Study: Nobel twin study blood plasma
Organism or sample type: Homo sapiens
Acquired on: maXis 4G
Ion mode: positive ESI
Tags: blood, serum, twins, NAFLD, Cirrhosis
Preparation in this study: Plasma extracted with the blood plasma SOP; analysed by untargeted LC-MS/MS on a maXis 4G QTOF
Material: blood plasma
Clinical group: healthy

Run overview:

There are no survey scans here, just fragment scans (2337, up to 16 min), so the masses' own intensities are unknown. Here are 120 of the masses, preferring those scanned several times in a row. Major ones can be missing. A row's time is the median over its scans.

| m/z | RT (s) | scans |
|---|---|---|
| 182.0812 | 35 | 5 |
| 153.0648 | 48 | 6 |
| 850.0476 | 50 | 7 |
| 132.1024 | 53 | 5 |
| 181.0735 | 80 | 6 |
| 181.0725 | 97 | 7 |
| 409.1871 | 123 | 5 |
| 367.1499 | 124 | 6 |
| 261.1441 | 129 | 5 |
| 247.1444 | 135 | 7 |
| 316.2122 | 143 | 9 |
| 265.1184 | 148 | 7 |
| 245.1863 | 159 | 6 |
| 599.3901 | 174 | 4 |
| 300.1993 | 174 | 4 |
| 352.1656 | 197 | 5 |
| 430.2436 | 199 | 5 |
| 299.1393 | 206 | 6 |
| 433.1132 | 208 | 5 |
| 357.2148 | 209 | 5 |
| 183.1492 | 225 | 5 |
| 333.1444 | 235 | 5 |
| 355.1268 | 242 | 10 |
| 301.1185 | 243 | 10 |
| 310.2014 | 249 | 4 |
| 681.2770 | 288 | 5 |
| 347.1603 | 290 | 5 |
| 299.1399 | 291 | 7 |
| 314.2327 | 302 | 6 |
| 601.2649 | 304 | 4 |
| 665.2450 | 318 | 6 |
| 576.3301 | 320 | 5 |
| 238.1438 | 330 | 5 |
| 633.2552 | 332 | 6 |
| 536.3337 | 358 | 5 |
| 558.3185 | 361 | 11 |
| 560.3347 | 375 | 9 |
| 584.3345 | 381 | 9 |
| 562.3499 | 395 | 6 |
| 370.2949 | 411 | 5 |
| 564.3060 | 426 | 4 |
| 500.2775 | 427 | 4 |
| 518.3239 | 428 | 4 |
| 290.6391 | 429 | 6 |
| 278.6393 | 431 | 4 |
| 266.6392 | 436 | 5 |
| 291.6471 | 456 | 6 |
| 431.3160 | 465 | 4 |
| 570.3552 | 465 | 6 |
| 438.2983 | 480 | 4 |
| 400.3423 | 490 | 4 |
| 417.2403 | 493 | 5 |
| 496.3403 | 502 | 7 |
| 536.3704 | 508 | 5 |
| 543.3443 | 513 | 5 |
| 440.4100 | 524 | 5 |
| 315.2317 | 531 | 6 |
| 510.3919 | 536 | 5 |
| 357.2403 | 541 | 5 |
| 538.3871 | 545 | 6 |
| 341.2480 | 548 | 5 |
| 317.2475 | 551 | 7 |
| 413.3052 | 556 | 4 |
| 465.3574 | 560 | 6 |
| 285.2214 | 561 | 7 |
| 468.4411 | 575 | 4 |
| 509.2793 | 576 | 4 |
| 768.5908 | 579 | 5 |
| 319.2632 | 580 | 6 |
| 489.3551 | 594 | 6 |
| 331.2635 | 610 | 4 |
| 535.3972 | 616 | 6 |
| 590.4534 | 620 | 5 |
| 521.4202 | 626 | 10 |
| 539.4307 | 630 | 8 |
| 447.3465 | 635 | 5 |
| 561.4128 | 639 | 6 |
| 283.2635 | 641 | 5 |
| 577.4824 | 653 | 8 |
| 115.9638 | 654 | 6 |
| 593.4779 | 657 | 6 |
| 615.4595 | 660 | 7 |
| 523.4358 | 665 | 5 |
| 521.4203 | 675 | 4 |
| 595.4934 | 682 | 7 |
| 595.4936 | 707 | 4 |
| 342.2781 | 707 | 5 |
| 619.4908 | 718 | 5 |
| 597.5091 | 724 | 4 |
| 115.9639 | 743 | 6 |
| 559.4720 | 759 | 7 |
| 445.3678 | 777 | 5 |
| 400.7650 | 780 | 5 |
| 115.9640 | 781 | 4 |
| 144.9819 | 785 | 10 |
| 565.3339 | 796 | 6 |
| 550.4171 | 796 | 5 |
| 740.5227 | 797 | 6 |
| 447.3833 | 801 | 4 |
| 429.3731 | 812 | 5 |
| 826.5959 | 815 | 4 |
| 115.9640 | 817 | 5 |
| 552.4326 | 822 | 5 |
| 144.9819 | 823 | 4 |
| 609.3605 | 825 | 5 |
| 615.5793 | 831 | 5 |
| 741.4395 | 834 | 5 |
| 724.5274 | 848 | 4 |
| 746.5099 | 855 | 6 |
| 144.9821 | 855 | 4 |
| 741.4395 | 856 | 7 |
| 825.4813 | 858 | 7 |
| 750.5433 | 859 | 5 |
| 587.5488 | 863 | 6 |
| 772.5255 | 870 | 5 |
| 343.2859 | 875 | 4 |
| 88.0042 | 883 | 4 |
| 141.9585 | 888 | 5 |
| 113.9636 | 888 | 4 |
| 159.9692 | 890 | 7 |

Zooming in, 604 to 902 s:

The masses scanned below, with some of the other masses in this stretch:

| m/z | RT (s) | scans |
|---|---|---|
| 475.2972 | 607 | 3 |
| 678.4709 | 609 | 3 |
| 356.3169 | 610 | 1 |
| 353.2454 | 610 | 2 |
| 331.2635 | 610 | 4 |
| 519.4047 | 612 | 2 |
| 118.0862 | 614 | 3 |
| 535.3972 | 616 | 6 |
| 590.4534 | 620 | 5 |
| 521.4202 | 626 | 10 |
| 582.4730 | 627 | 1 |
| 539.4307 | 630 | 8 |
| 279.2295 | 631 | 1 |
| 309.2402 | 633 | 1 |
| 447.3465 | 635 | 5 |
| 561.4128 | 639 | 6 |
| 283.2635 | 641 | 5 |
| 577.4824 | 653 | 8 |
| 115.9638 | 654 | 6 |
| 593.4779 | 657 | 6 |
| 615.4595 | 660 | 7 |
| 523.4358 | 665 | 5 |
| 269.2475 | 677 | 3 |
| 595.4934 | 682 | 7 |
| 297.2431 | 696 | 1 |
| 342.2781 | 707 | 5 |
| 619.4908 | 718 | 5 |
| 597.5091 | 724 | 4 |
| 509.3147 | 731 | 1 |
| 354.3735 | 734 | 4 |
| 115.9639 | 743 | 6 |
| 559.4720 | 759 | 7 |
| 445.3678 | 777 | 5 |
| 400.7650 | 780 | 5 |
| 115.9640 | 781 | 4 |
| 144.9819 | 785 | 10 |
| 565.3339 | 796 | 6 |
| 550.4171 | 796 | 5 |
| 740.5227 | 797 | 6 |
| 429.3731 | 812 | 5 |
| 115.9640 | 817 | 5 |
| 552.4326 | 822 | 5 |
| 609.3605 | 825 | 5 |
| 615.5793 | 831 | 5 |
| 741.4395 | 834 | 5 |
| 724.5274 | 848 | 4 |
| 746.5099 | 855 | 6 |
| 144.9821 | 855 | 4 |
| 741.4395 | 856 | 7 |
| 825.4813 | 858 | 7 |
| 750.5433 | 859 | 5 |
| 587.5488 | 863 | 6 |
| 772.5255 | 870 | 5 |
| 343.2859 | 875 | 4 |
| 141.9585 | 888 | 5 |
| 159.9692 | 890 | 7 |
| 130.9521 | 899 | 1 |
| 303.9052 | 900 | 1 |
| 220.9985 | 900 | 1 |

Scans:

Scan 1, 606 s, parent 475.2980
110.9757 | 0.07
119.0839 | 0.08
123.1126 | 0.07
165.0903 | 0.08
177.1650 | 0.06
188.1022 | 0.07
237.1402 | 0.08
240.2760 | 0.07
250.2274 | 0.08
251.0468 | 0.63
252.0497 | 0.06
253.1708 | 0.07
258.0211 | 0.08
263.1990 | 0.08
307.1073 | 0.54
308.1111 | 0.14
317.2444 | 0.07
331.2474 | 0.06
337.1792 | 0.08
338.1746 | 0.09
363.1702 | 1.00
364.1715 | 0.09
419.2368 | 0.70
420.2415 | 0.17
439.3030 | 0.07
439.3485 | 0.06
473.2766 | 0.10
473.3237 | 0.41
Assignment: Best ion formula, uncertain: C28H44O4P+.

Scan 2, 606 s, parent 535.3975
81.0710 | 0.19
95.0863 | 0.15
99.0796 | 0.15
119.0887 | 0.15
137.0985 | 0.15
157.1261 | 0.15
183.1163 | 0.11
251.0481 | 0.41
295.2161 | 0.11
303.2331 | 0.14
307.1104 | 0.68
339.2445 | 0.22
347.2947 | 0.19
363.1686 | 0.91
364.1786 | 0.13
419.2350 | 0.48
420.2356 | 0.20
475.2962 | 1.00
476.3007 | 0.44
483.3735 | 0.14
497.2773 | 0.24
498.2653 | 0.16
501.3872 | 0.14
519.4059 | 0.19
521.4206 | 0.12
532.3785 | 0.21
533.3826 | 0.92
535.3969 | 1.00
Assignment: Best ion formula, uncertain: C30H56NaO6+. A better scan would help confirm this. Some main peaks are unassigned, so the spectrum may be mixed.

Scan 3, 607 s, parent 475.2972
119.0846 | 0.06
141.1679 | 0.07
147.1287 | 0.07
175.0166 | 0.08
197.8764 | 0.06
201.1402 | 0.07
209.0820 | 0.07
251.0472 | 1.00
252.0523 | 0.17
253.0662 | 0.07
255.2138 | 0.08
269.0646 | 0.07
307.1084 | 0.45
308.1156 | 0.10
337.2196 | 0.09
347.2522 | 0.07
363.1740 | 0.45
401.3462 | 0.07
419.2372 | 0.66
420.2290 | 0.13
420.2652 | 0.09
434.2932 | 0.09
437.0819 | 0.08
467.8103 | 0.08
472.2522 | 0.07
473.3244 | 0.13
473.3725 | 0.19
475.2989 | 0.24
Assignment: Best ion formula, uncertain: C28H44O4P+.

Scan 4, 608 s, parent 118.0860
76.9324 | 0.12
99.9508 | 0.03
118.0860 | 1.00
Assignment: The ion is C5H12NO2+. A better scan would help confirm this.

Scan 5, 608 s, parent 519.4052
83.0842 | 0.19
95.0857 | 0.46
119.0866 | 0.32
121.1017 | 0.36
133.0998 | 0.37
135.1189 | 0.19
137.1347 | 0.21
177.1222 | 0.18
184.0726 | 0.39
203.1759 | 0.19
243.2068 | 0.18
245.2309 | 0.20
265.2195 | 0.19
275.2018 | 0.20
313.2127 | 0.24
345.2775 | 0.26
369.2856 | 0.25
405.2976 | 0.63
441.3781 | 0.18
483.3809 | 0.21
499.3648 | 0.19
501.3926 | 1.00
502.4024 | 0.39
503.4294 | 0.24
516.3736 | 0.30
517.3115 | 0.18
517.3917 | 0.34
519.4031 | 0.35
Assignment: By mass alone: 121.1017 C9H13+, 95.0857 C7H11+.

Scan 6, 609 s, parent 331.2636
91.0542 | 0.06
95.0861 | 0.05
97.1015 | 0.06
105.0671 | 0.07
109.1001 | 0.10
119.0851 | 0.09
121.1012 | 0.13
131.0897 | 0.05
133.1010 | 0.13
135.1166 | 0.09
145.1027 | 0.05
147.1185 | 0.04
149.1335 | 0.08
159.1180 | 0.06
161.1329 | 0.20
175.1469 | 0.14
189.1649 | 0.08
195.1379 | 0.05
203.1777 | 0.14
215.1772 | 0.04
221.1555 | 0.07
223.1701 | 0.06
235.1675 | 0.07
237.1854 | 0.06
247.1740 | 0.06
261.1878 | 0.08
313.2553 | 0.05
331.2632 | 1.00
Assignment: The ion is C22H35O2+. A better scan would help confirm this.

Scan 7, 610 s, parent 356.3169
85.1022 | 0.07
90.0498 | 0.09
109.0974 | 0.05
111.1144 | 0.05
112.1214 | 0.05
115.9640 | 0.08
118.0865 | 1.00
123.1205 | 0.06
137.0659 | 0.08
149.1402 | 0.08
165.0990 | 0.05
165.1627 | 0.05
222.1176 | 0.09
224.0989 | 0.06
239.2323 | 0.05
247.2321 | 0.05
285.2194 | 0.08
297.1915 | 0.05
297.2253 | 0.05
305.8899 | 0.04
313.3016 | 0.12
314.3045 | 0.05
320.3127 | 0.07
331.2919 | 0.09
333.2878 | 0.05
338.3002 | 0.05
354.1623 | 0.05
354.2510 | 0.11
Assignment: Tentatively N-Palmitoyl valine, CCCCCCCCCCCCCCCC(=O)NC(C(=O)O)C(C)C or a related isomer (C21H41NO3, [M+H]+). Likely class: Carboxylic acids and derivatives.
Fragment ions: 118.0865 C5H12NO2+

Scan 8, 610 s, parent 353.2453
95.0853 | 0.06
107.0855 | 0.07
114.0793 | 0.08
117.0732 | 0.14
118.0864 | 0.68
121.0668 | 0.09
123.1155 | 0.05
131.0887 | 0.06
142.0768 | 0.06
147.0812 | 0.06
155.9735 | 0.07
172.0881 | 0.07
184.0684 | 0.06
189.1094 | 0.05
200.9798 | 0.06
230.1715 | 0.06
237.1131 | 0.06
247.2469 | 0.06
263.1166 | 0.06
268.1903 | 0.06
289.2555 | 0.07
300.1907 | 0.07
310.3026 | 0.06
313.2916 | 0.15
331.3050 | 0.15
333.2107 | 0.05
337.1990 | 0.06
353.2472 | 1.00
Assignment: By mass alone: 118.0864 C5H12NO2+, 107.0855 C8H11+, 95.0853 C7H11+.

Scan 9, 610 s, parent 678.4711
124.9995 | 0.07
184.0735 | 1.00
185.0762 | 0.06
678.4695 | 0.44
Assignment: Ion C35H69NO9P+, likely [M+H]+ of C35H68NO9P; structure open. Likely class: Glycerophospholipids.
Fragment ions: 678.4695 precursor; 184.0735 C5H15NO4P+; 124.9995 C2H6O4P+

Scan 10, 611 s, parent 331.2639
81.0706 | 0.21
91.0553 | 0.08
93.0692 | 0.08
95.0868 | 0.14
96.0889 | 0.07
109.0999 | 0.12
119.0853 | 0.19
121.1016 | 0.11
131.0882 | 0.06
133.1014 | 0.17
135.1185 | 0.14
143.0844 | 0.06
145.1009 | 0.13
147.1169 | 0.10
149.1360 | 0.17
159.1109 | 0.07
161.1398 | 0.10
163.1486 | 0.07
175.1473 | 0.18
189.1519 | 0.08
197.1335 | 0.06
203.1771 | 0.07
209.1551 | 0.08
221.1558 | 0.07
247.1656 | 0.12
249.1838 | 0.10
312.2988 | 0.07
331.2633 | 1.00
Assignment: The ion is C22H35O2+.

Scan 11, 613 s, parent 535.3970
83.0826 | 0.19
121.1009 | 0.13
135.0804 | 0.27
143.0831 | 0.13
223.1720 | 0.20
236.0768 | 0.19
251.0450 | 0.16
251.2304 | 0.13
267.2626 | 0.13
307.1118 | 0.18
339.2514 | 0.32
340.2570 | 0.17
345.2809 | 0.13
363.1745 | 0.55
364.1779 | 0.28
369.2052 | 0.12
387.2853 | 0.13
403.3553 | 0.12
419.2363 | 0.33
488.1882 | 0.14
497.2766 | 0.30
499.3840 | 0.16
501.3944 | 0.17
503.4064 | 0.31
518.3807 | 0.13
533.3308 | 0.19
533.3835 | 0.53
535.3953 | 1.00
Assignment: Best ion formula, uncertain: C30H56NaO6+. A better scan would help confirm this.

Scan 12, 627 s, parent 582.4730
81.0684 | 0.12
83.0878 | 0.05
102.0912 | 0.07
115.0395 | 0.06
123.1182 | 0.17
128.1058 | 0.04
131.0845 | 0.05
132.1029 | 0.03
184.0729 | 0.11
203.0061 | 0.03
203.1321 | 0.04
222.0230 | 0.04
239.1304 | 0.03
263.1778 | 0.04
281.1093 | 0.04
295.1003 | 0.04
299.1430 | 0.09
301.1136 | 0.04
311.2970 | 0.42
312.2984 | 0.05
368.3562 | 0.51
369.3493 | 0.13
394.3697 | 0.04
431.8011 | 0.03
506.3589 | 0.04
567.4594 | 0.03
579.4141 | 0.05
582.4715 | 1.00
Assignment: Best ion formula, uncertain: C34H64NO6+. A better scan would help confirm this.

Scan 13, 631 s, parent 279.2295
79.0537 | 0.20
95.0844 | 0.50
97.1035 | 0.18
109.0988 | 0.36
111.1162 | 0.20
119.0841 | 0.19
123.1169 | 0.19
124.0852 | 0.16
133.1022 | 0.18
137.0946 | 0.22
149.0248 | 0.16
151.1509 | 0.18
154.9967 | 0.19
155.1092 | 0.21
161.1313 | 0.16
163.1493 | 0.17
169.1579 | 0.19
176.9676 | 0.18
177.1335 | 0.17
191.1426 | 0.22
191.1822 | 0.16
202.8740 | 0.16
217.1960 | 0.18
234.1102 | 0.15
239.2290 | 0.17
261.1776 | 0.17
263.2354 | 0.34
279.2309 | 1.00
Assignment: Best ion formula, uncertain: C16H32NaO2+. A better scan would help confirm this.

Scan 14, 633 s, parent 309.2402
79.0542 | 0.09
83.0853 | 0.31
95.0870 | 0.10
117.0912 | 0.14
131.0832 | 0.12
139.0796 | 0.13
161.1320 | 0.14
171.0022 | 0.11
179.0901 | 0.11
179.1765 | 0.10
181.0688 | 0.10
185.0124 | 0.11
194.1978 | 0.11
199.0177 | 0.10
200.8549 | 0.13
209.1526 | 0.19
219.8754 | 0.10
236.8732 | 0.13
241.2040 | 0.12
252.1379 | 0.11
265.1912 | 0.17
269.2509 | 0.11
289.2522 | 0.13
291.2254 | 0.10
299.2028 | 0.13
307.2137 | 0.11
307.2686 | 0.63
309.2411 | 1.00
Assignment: By mass alone: 161.1320 C12H17+, 117.0912 C6H13O2+, 83.0853 C6H11+, 79.0542 C6H7+.

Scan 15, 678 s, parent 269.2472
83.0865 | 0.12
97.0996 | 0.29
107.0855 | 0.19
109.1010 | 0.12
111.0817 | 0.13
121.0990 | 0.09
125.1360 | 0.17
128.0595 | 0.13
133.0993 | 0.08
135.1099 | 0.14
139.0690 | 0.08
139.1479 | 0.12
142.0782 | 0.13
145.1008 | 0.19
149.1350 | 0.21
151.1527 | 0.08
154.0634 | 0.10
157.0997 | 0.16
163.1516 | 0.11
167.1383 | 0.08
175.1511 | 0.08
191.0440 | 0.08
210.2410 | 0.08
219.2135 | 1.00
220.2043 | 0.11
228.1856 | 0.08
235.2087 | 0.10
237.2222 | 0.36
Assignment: The ion is C17H33O2+. Some main peaks are unassigned, so the spectrum may be mixed.

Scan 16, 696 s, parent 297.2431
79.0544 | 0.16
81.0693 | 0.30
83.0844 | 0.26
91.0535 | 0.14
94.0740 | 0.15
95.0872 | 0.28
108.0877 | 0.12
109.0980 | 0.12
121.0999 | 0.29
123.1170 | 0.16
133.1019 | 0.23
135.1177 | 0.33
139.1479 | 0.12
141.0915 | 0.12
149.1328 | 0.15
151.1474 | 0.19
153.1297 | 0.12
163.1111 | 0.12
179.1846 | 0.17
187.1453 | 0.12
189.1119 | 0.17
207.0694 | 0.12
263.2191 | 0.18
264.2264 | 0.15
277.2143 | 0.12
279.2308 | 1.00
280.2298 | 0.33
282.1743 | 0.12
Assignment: The ion is C18H33O3+.

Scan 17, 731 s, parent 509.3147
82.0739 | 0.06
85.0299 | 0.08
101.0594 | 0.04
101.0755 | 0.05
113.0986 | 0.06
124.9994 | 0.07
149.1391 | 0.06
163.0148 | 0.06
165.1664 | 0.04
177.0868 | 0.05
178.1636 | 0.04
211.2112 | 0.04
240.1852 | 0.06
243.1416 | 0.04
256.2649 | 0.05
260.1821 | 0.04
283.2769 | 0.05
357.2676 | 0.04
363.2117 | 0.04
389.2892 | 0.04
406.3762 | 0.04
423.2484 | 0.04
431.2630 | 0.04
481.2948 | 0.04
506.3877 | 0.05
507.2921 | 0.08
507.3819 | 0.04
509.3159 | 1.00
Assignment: Best ion formula, uncertain: C30H47NaO3P+. This ion alone may not settle the call.

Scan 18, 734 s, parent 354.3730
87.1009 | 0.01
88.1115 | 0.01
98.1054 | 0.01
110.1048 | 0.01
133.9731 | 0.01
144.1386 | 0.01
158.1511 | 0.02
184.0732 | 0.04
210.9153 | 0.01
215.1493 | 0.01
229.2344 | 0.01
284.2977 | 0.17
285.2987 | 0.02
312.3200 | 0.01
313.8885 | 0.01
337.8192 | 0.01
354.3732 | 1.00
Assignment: The ion is C23H48NO+.

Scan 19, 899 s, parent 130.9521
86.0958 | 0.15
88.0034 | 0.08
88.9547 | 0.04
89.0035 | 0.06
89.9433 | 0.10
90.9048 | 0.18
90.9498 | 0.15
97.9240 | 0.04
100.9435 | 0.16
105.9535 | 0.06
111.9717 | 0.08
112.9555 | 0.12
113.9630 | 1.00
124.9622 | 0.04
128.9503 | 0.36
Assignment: Likely inorganic or metal-containing ion.

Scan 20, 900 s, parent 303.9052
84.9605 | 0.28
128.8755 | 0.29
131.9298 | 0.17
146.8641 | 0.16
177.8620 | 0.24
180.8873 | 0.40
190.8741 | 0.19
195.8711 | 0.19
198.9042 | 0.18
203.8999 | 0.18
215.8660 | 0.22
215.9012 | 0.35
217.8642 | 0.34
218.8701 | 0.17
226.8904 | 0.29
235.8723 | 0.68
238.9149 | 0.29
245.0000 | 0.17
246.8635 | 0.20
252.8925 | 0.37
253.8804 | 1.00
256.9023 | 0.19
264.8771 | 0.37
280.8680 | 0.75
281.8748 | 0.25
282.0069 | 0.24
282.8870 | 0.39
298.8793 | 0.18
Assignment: Likely inorganic or metal-containing ion.

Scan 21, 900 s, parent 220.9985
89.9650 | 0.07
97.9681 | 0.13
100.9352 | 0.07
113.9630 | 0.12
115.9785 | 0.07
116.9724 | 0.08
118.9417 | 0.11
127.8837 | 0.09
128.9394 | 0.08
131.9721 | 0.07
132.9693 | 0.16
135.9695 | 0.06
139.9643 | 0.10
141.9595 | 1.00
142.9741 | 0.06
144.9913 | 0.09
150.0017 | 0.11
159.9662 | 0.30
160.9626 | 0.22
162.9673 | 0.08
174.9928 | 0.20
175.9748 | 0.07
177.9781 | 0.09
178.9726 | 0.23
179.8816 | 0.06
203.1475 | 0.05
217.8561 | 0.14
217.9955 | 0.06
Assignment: Likely inorganic or metal-containing ion.

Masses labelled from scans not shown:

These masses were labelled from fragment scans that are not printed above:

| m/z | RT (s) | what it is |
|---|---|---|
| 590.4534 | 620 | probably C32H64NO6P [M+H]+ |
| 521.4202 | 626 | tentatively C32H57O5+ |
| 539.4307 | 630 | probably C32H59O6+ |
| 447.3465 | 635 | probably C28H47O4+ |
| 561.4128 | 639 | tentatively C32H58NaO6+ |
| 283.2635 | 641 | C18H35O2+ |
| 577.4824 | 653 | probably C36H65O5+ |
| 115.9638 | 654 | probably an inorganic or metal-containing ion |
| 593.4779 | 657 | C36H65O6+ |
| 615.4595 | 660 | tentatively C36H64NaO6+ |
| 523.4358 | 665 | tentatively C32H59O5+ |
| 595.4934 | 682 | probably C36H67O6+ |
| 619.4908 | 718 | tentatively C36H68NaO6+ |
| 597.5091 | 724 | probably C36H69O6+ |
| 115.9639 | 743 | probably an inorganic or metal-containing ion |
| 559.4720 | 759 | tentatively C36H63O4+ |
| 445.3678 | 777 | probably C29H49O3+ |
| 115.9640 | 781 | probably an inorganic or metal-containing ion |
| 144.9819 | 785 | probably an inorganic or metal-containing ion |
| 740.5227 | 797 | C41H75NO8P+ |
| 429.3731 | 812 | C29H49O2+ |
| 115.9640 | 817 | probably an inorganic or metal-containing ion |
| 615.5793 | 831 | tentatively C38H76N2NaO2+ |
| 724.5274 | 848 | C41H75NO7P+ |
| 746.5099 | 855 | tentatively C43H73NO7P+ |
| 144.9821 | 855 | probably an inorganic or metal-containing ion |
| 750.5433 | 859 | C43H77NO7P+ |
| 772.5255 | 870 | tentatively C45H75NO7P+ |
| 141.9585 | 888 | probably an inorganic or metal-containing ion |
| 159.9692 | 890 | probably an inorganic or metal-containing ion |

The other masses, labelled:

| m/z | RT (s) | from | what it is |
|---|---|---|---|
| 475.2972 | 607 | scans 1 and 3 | tentatively C28H44O4P+ |
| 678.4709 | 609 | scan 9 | probably C35H68NO9P [M+H]+ |
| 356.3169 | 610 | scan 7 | tentatively N-Palmitoyl valine or an isomer, C21H41NO3 [M+H]+ |
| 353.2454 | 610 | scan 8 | unassigned |
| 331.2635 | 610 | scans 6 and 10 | probably C22H35O2+ |
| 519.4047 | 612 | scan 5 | unassigned |
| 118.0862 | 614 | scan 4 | probably C5H12NO2+ |
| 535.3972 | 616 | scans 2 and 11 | tentatively C30H56NaO6+ (the spectrum may be mixed) |
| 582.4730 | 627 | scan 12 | tentatively C34H64NO6+ |
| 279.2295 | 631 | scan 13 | tentatively C16H32NaO2+ |
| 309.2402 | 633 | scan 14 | unassigned |
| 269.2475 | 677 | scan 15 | probably C17H33O2+ (the spectrum may be mixed) |
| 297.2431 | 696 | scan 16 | probably C18H33O3+ |
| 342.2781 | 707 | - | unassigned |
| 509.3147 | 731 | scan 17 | tentatively C30H47NaO3P+ |
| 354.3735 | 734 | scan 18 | probably C23H48NO+ |
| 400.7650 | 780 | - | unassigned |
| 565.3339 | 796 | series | probably a PEG-type polymer or detergent, one of a series 44.026 Da apart in neutral mass |
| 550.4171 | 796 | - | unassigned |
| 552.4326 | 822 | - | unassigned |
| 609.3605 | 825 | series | probably a PEG-type polymer or detergent, one of a series 44.026 Da apart in neutral mass |
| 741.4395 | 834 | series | probably a PEG-type polymer or detergent, one of a series 44.026 Da apart in neutral mass |
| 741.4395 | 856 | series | probably a PEG-type polymer or detergent, one of a series 44.026 Da apart in neutral mass |
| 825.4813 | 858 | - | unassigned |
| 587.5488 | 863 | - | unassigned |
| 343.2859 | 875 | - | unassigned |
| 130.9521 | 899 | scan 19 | probably an inorganic or metal-containing ion |
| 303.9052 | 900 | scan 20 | probably an inorganic or metal-containing ion |
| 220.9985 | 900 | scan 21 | probably an inorganic or metal-containing ion |